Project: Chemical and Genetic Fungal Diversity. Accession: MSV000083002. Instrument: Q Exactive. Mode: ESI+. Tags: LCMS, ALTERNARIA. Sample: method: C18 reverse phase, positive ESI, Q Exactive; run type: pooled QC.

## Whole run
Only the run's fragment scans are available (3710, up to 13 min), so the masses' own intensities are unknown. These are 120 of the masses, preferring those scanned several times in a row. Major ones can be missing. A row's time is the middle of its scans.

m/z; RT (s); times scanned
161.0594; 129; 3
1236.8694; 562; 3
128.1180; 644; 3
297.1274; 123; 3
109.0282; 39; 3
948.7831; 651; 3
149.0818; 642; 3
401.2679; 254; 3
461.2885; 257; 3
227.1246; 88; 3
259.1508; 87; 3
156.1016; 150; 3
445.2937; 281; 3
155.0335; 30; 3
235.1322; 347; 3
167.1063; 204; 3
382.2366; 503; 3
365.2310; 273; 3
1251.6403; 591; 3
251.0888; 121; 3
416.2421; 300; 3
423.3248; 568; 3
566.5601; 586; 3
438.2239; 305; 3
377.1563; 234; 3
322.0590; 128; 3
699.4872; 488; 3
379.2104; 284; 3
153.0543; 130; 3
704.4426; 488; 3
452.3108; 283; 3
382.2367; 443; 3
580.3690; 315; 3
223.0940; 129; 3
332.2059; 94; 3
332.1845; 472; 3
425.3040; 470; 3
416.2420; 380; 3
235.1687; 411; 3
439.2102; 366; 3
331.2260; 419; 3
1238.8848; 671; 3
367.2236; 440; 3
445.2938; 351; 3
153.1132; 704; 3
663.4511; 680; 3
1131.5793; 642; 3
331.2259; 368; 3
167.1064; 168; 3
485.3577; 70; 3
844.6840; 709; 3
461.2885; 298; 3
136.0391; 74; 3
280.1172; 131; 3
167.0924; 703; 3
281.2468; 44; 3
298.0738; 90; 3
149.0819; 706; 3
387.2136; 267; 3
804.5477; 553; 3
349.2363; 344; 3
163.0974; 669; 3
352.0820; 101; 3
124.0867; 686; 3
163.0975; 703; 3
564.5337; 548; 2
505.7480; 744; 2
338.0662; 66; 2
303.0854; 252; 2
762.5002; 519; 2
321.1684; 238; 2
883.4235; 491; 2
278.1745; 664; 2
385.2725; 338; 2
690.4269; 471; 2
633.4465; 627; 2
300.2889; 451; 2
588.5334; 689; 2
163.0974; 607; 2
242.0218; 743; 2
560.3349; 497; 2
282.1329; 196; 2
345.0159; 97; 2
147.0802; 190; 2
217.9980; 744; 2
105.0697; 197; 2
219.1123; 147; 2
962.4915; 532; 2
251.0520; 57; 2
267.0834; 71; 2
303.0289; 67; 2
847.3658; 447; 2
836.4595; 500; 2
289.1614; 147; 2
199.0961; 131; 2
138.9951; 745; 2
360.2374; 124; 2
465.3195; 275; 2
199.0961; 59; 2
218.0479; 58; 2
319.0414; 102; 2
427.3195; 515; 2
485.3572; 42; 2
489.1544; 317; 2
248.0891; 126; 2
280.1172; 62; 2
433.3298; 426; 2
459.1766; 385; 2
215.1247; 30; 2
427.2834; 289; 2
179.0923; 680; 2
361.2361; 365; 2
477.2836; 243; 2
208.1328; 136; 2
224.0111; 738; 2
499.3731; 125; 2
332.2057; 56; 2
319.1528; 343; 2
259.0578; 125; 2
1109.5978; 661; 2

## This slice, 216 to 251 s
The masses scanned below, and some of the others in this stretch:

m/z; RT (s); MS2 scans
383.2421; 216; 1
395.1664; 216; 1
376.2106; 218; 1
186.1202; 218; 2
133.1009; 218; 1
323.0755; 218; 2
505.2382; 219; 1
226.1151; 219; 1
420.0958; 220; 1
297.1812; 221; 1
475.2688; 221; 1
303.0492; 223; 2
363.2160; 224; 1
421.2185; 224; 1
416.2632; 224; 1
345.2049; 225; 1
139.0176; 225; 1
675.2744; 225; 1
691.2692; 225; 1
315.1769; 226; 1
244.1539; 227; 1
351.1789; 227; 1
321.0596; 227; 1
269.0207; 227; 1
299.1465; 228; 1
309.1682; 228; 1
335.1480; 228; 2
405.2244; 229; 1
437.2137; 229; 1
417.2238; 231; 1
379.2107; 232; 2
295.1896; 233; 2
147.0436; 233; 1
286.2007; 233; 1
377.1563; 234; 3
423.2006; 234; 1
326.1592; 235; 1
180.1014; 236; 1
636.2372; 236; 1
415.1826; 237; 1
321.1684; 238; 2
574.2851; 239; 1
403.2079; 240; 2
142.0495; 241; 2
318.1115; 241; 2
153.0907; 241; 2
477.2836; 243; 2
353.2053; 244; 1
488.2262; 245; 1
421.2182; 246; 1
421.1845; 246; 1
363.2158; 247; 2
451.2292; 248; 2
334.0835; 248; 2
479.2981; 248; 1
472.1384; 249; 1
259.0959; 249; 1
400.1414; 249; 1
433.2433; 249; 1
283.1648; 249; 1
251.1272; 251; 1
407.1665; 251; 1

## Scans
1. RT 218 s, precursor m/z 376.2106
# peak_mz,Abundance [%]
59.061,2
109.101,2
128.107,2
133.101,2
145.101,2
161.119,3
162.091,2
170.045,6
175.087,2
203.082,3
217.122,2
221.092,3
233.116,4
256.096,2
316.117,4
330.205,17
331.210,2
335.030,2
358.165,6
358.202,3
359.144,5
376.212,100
Tentative composition C21H30NO5+. A better scan would help confirm this. Confidence 0.81.
Fragment ions: 109.101 C8H13+; 128.107 C7H14NO+; 133.101 C10H13+; 145.101 C11H13+; 161.119 C11H15N+•; 162.091 C10H12NO+; 170.045 C7H8NO4+; 217.122 C14H17O2+; 233.116 C14H17O3+; 330.205 C20H28NO3+ (CH2O2 lost); 376.212 precursor

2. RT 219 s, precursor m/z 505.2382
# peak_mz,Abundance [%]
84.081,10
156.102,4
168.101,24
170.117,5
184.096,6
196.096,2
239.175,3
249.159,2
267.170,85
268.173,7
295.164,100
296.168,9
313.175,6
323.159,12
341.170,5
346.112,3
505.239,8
Ranked ion formulas (unconfirmed): C23H41N2O6S2+, score 0.67. If right, neutral C23H40N2O6S2, [M+H]+. Under C23H41N2O6S2+: assigned ions: 295.164 C15H23N2O4+, 267.170 C14H23N2O3+, 184.096 C9H14NO3+, 170.117 C9H16NO2+, 168.101 C9H14NO2+, 84.081 C5H10N+.

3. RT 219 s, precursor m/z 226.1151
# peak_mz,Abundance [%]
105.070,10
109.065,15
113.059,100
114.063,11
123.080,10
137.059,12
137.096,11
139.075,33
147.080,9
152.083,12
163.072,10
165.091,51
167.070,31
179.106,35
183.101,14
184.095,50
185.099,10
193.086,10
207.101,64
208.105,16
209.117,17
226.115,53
Ion C12H17O4+, likely [M+H]+ of C12H16O4; structure open. What was isolated is the M+1 isotope of that ion. Confidence 0.90.

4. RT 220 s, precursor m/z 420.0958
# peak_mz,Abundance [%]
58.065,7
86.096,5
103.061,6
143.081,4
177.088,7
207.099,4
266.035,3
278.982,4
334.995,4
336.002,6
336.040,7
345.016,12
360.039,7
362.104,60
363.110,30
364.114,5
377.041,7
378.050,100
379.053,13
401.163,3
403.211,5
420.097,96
Probably not a sample metabolite as such: iron adduct ion, FeC18H24N2O6+. Confidence 0.54.

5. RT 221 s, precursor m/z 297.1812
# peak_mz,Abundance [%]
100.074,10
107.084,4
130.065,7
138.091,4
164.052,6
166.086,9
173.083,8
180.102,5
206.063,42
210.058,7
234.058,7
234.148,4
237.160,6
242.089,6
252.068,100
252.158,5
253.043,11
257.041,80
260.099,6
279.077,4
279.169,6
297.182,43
Ion formula C18H26NaO2+; adduct and structure open. Another ion of the same compound would help confirm this. Some main peaks are unassigned, so the spectrum may be mixed.

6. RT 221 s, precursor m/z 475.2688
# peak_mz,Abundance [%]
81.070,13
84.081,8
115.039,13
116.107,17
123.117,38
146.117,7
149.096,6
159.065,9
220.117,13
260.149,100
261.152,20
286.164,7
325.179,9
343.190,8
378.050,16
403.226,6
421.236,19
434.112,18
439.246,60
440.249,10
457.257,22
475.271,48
Tentative composition C27H39O7+. A better scan would help confirm this.

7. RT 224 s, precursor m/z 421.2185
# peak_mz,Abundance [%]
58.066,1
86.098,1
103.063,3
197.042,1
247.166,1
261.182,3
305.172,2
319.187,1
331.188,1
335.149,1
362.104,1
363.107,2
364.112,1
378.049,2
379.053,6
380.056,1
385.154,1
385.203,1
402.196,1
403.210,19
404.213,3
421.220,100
Ion C21H34NaO7+, likely [M+Na]+ of C21H34O7; structure open. A better scan would help confirm this. Confidence 0.91.
Fragment ions: 247.166 C14H24NaO2+; 261.182 C15H26NaO2+; 305.172 C16H26NaO4+; 319.187 C17H28NaO4+; 331.188 C20H27O4+; 403.210 C21H32NaO6+ (H2O lost); 421.220 precursor

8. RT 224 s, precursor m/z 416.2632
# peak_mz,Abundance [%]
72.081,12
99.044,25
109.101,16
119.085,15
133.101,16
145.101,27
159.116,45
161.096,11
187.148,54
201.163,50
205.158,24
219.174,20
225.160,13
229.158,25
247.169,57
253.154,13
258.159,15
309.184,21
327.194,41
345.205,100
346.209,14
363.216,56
Appears at about the same time as scan 7, and together they fit one molecule, C21H34O7, as [M+Na]+ there and [M+NH4]+ here. That would make the ion C21H38NO7+.
Fragment ions: 99.044 C5H7O2+; 109.101 C8H13+; 119.085 C9H11+; 133.101 C10H13+; 145.101 C11H13+; 159.116 C12H15+; 161.096 C11H13O+; 187.148 C14H19+; 201.163 C15H21+; 205.158 C14H21O+; 219.174 C15H23O+; 327.194 C21H27O3+; 345.205 C21H29O4+; 363.216 C21H31O5+ (2 H2O + NH3 lost)

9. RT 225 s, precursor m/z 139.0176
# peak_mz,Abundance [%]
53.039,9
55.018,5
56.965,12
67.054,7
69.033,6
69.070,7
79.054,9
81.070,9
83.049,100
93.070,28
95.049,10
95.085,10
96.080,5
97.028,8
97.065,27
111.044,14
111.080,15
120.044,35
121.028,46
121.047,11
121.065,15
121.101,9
Unknown.

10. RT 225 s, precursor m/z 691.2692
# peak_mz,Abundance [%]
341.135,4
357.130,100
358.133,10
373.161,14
Ranked ion formulas (unconfirmed): C36H44NaO12+, score 0.15.

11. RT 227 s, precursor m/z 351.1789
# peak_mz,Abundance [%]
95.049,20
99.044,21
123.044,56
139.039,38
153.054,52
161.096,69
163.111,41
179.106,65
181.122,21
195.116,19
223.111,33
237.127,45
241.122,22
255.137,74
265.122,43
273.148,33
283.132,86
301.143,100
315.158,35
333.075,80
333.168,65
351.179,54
Ion C19H27O6+, likely [M+H]+ of C19H26O6; structure open. Confidence 0.84.
Structure candidates for C19H26O6 [M+H]+, most likely first: COC(=O)C(C)=CCCC(C)=CCC1(CC(=O)O)CC(=O)CCC1=O (0.07); C=C(CCC(=O)O)C1CCC2(C)OC3=C(CC12)C(=O)C(OC)CC3O (in silico) (0.03); something else (0.90)
Fragment ions: 95.049 C6H7O+; 99.044 C5H7O2+; 123.044 C7H7O2+; 139.039 C7H7O3+; 153.054 C8H9O3+; 161.096 C11H13O+; 163.111 C11H15O+; 179.106 C11H15O2+; 181.122 C11H17O2+; 223.111 C16H15O+; 237.127 C17H17O+; 241.122 C16H17O2+; 255.137 C17H19O2+; 265.122 C18H17O2+; 273.148 C17H21O3+ (C2H6O3 lost); 283.132 C18H19O3+; 301.143 C18H21O4+; 315.158 C19H23O4+ (2 H2O lost); 333.168 C19H25O5+ (H2O lost); 351.179 precursor

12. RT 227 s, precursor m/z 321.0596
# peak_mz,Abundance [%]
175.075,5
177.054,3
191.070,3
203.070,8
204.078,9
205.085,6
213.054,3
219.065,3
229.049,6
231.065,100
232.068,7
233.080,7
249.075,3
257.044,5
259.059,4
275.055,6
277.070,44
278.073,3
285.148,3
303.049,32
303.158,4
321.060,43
Tentatively alternarian acid, COc1cc(O)c(C(=O)O)c(-c2c(C)cc(C(=O)O)oc2=O)c1 or a related isomer (C15H12O8, [M+H]+). Confidence 0.55.
Structure candidates for C15H12O8 [M+H]+, most likely first: alternarian acid, COc1cc(O)c(C(=O)O)c(-c2c(C)cc(C(=O)O)oc2=O)c1 (0.10); Alternatain B, COc1cc(O)c(C(=O)O)c(-c2cc(=O)oc(C(=O)O)c2C)c1 (0.05); something else (0.85)
Fragment ions: 175.075 C11H11O2+; 203.070 C12H11O3+; 205.085 C12H13O3+; 229.049 C13H9O4+ (C2H4O4 lost); 231.065 C13H11O4+ (C2H2O4 lost); 233.080 C13H13O4+ (C2O4 lost); 257.044 C14H9O5+ (CH2O2 + H2O lost); 275.055 C14H11O6+ (CH2O2 lost); 277.070 C14H13O6+ (CO2 lost); 303.049 C15H11O7+ (H2O lost); 321.060 precursor

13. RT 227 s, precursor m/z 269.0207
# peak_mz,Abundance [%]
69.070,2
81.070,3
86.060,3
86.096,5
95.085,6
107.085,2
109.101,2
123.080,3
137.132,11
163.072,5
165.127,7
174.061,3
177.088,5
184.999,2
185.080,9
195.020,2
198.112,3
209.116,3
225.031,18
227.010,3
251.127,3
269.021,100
Precursor loses C2H2O to 227.010, CO2 to 225.031.

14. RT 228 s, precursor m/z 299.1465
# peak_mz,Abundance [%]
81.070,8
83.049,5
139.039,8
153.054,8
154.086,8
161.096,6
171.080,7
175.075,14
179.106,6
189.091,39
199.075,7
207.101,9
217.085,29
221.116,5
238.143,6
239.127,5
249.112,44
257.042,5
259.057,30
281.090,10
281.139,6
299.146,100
Tentative composition C13H24NaO6+. Another ion of the same compound would help confirm this.

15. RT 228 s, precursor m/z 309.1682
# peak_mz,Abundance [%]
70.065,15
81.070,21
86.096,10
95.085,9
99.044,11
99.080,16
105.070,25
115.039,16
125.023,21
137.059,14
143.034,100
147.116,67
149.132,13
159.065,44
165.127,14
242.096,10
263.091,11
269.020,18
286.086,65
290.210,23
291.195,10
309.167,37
Precursor loses C6H10O5 to 147.116. Low-mass fragments fit 165.127 C11H17O+, 159.065 C7H11O4+, 149.132 C11H17+, 147.116 C11H15+, 143.034 C6H7O4+, 137.059 C8H9O2+, 125.023 C6H5O3+, 115.039 C5H7O3+, 105.070 C8H9+, 99.080 C6H11O+, 99.044 C5H7O2+, 95.085 C7H11+, 86.096 C5H12N+, 81.070 C6H9+, 70.065 C4H8N+. Possible markers: 70.065 (proline immonium).

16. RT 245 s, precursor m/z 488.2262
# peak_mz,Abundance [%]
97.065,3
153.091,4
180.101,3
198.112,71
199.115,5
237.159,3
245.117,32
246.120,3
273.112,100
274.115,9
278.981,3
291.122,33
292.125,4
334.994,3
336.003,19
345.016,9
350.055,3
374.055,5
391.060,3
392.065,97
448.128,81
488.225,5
Tentative composition C26H34NO8+. Confidence 0.51.
Fragment ions: 153.091 C9H13O2+; 198.112 C10H16NO3+; 245.117 C15H17O3+; 273.112 C16H17O4+; 291.122 C16H19O5+; 488.225 precursor

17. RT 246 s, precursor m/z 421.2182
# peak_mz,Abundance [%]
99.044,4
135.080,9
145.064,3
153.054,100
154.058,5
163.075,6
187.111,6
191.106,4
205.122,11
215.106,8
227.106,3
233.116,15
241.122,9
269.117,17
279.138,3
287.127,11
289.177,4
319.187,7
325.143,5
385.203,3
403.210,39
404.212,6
Tentative composition C21H34NaO7+. A better scan would help confirm this. Confidence 0.78.
Fragment ions: 99.044 C5H7O2+; 135.080 C9H11O+; 153.054 C8H9O3+; 163.075 C10H11O2+; 187.111 C13H15O+; 205.122 C13H17O2+; 215.106 C14H15O2+; 233.116 C14H17O3+; 289.177 C16H26NaO3+; 319.187 C17H28NaO4+

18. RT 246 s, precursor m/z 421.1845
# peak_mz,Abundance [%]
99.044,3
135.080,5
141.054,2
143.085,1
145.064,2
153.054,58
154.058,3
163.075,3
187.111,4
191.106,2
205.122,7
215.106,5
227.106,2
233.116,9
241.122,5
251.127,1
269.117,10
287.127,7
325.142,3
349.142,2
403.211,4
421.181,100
Ranked ion formulas (unconfirmed): C22H29O8+, score 0.85. Under C22H29O8+: assigned ions: 325.142 C20H21O4+, 287.127 C17H19O4+, 269.117 C17H17O3+, 241.122 C16H17O2+, 233.116 C14H17O3+, 215.106 C14H15O2+, 205.122 C13H17O2+, 187.111 C13H15O+, 163.075 C10H11O2+, 153.054 C8H9O3+, 135.080 C9H11O+, 99.044 C5H7O2+.

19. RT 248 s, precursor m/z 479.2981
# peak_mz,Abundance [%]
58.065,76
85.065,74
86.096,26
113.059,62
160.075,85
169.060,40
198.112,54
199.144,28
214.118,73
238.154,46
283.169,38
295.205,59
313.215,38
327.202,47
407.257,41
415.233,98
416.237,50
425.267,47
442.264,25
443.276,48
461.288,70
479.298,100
Precursor loses H2O to 461.288, 3 H2O to 425.267. Low-mass fragments fit 169.060 C7H9N2O3+, 113.059 C6H9O2+, 86.096 C5H12N+, 85.065 C5H9O+, 58.065 C3H8N+. Possible markers: 86.096 (leucine or isoleucine immonium).

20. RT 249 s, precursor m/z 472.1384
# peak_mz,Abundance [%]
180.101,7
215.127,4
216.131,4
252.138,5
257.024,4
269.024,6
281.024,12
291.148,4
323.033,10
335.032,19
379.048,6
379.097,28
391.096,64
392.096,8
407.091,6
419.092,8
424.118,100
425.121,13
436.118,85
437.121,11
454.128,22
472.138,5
Precursor loses H2O to 454.128, 2 H2O to 436.118.

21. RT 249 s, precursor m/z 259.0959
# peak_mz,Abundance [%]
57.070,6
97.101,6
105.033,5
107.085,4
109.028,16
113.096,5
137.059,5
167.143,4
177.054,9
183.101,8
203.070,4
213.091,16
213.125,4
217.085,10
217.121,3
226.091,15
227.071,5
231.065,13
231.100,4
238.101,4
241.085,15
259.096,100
Ion C15H15O4+, likely [M+H]+ of C15H14O4; structure open. Confidence 0.82.
Fragment ions: 57.070 C4H9+; 105.033 C7H5O+; 107.085 C8H11+; 109.028 C6H5O2+; 137.059 C8H9O2+; 177.054 C10H9O3+ (C5H6O lost); 203.070 C12H11O3+ (C3H4O lost); 213.091 C14H13O2+ (CH2O2 lost); 217.085 C13H13O3+ (C2H2O lost); 227.071 C14H11O3+ (CH4O lost); 231.065 C13H11O4+ (C2H4 lost); 241.085 C15H13O3+ (H2O lost); 259.096 precursor

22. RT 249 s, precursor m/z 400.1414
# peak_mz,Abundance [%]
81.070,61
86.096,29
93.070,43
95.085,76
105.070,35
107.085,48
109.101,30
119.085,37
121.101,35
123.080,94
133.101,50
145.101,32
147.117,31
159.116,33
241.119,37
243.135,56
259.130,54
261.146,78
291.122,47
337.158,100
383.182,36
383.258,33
Ion formula C18H26NO7S+; adduct and structure open. A better scan would help confirm this. Confidence 0.98.
Fragment ions: 81.070 C6H9+; 93.070 C7H9+; 95.085 C7H11+; 105.070 C8H9+; 107.085 C8H11+; 109.101 C8H13+; 119.085 C9H11+; 121.101 C9H13+; 123.080 C8H11O+; 133.101 C10H13+; 145.101 C11H13+; 147.117 C11H15+; 159.116 C12H15+; 291.122 C16H19O5+

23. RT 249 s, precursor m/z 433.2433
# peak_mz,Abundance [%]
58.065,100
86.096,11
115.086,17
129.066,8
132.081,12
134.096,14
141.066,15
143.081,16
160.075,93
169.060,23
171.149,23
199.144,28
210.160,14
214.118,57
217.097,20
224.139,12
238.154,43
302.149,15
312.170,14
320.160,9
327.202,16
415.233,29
Tentatively CC(C)CC1NC(=O)C(C)N(C)C(=O)CNC(=O)C(C(O)c2ccccc2)N(C)C1=O or a related isomer (C22H32N4O5, [M+H]+). Confidence 0.66. Class: Carboxylic acids and derivatives.
Fragment ions: 58.065 C3H8N+; 86.096 C5H12N+; 115.086 C5H11N2O+; 129.066 C5H9N2O2+; 132.081 C9H10N+; 134.096 C9H12N+; 141.066 C6H9N2O2+; 143.081 C6H11N2O2+; 160.075 C10H10NO+; 169.060 C7H9N2O3+; 171.149 C9H19N2O+; 199.144 C10H19N2O2+; 210.160 C11H20N3O+; 214.118 C9H16N3O3+; 217.097 C12H13N2O2+; 224.139 C11H18N3O2+; 238.154 C12H20N3O2+; 302.149 C16H20N3O3+; 312.170 C18H22N3O2+; 320.160 C16H22N3O4+; 327.202 C15H27N4O4+; 415.233 C22H31N4O4+ (H2O lost)

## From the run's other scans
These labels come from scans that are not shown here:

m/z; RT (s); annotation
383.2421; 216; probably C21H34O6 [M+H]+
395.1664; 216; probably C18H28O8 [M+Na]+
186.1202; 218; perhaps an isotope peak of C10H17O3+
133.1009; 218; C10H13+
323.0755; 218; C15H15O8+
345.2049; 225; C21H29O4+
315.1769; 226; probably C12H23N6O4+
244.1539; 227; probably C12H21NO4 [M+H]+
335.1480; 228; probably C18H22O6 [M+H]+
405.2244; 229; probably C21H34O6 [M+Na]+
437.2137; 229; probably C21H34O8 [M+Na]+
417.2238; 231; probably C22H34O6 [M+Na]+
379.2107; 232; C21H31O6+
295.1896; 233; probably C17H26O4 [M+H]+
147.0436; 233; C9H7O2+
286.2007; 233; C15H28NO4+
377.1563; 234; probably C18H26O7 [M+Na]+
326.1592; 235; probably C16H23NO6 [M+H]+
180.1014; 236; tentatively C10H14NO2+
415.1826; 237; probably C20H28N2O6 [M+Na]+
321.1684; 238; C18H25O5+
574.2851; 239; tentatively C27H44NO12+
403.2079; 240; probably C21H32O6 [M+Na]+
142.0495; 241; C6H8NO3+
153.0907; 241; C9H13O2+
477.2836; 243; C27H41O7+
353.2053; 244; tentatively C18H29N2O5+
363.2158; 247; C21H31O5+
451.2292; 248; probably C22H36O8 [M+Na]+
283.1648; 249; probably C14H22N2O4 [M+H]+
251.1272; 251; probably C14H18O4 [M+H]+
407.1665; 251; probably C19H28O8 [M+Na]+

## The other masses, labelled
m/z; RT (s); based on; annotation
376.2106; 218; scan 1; tentatively C21H30NO5+
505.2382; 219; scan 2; unknown
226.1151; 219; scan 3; perhaps an isotope peak of C12H17O4+
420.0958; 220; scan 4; probably an iron adduct ion
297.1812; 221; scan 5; probably C18H26NaO2+ (the spectrum may be mixed)
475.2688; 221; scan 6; tentatively C27H39O7+
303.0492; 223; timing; probably [M+H-H2O]+ of the molecule that gives 321.0596 (tentatively alternarian acid or an isomer)
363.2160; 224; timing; probably [M+H-2H2O]+ of the molecule that gives 416.2632 (C21H34O7)
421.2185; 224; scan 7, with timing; probably [M+Na]+ of the molecule that gives 416.2632 (C21H34O7)
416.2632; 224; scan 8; probably C21H34O7 [M+NH4]+
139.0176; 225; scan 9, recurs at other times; unknown (perhaps background, or a peak's tail)
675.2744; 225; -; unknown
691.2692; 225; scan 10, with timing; probably [2M+Na]+ of the molecule that gives 335.1480 (C18H22O6)
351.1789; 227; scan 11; probably C19H26O6 [M+H]+
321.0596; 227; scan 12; tentatively alternarian acid or an isomer, C15H12O8 [M+H]+
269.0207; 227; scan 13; unknown
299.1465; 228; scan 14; tentatively C13H24NaO6+
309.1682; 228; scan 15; unknown
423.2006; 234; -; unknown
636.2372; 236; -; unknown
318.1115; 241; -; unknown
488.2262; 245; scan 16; tentatively C26H34NO8+
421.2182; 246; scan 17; tentatively C21H34NaO7+
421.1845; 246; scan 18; unknown
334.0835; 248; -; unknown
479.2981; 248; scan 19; unknown
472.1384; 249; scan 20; unknown
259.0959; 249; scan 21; probably C15H14O4 [M+H]+
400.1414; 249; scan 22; probably C18H26NO7S+
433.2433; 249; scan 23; tentatively CC(C)CC1NC(=O)C(C)N(C)C(=O)CNC(=O)C(C(O)c2ccccc2)N(C)C1=O or an isomer, C22H32N4O5 [M+H]+

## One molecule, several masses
- At 224 s, 3 masses probably come from one molecule, C21H34O7: 416.2632 [M+NH4]+, 421.2185 [M+Na]+ and 363.2160 [M+H-2H2O]+.
- At 227 s, 2 masses probably come from one molecule, tentatively alternarian acid or an isomer (C15H12O8): 321.0596 [M+H]+ and 303.0492 [M+H-H2O]+.
- At 228 s, 2 masses probably come from one molecule, C18H22O6: 335.1480 [M+H]+ and 691.2692 [2M+Na]+.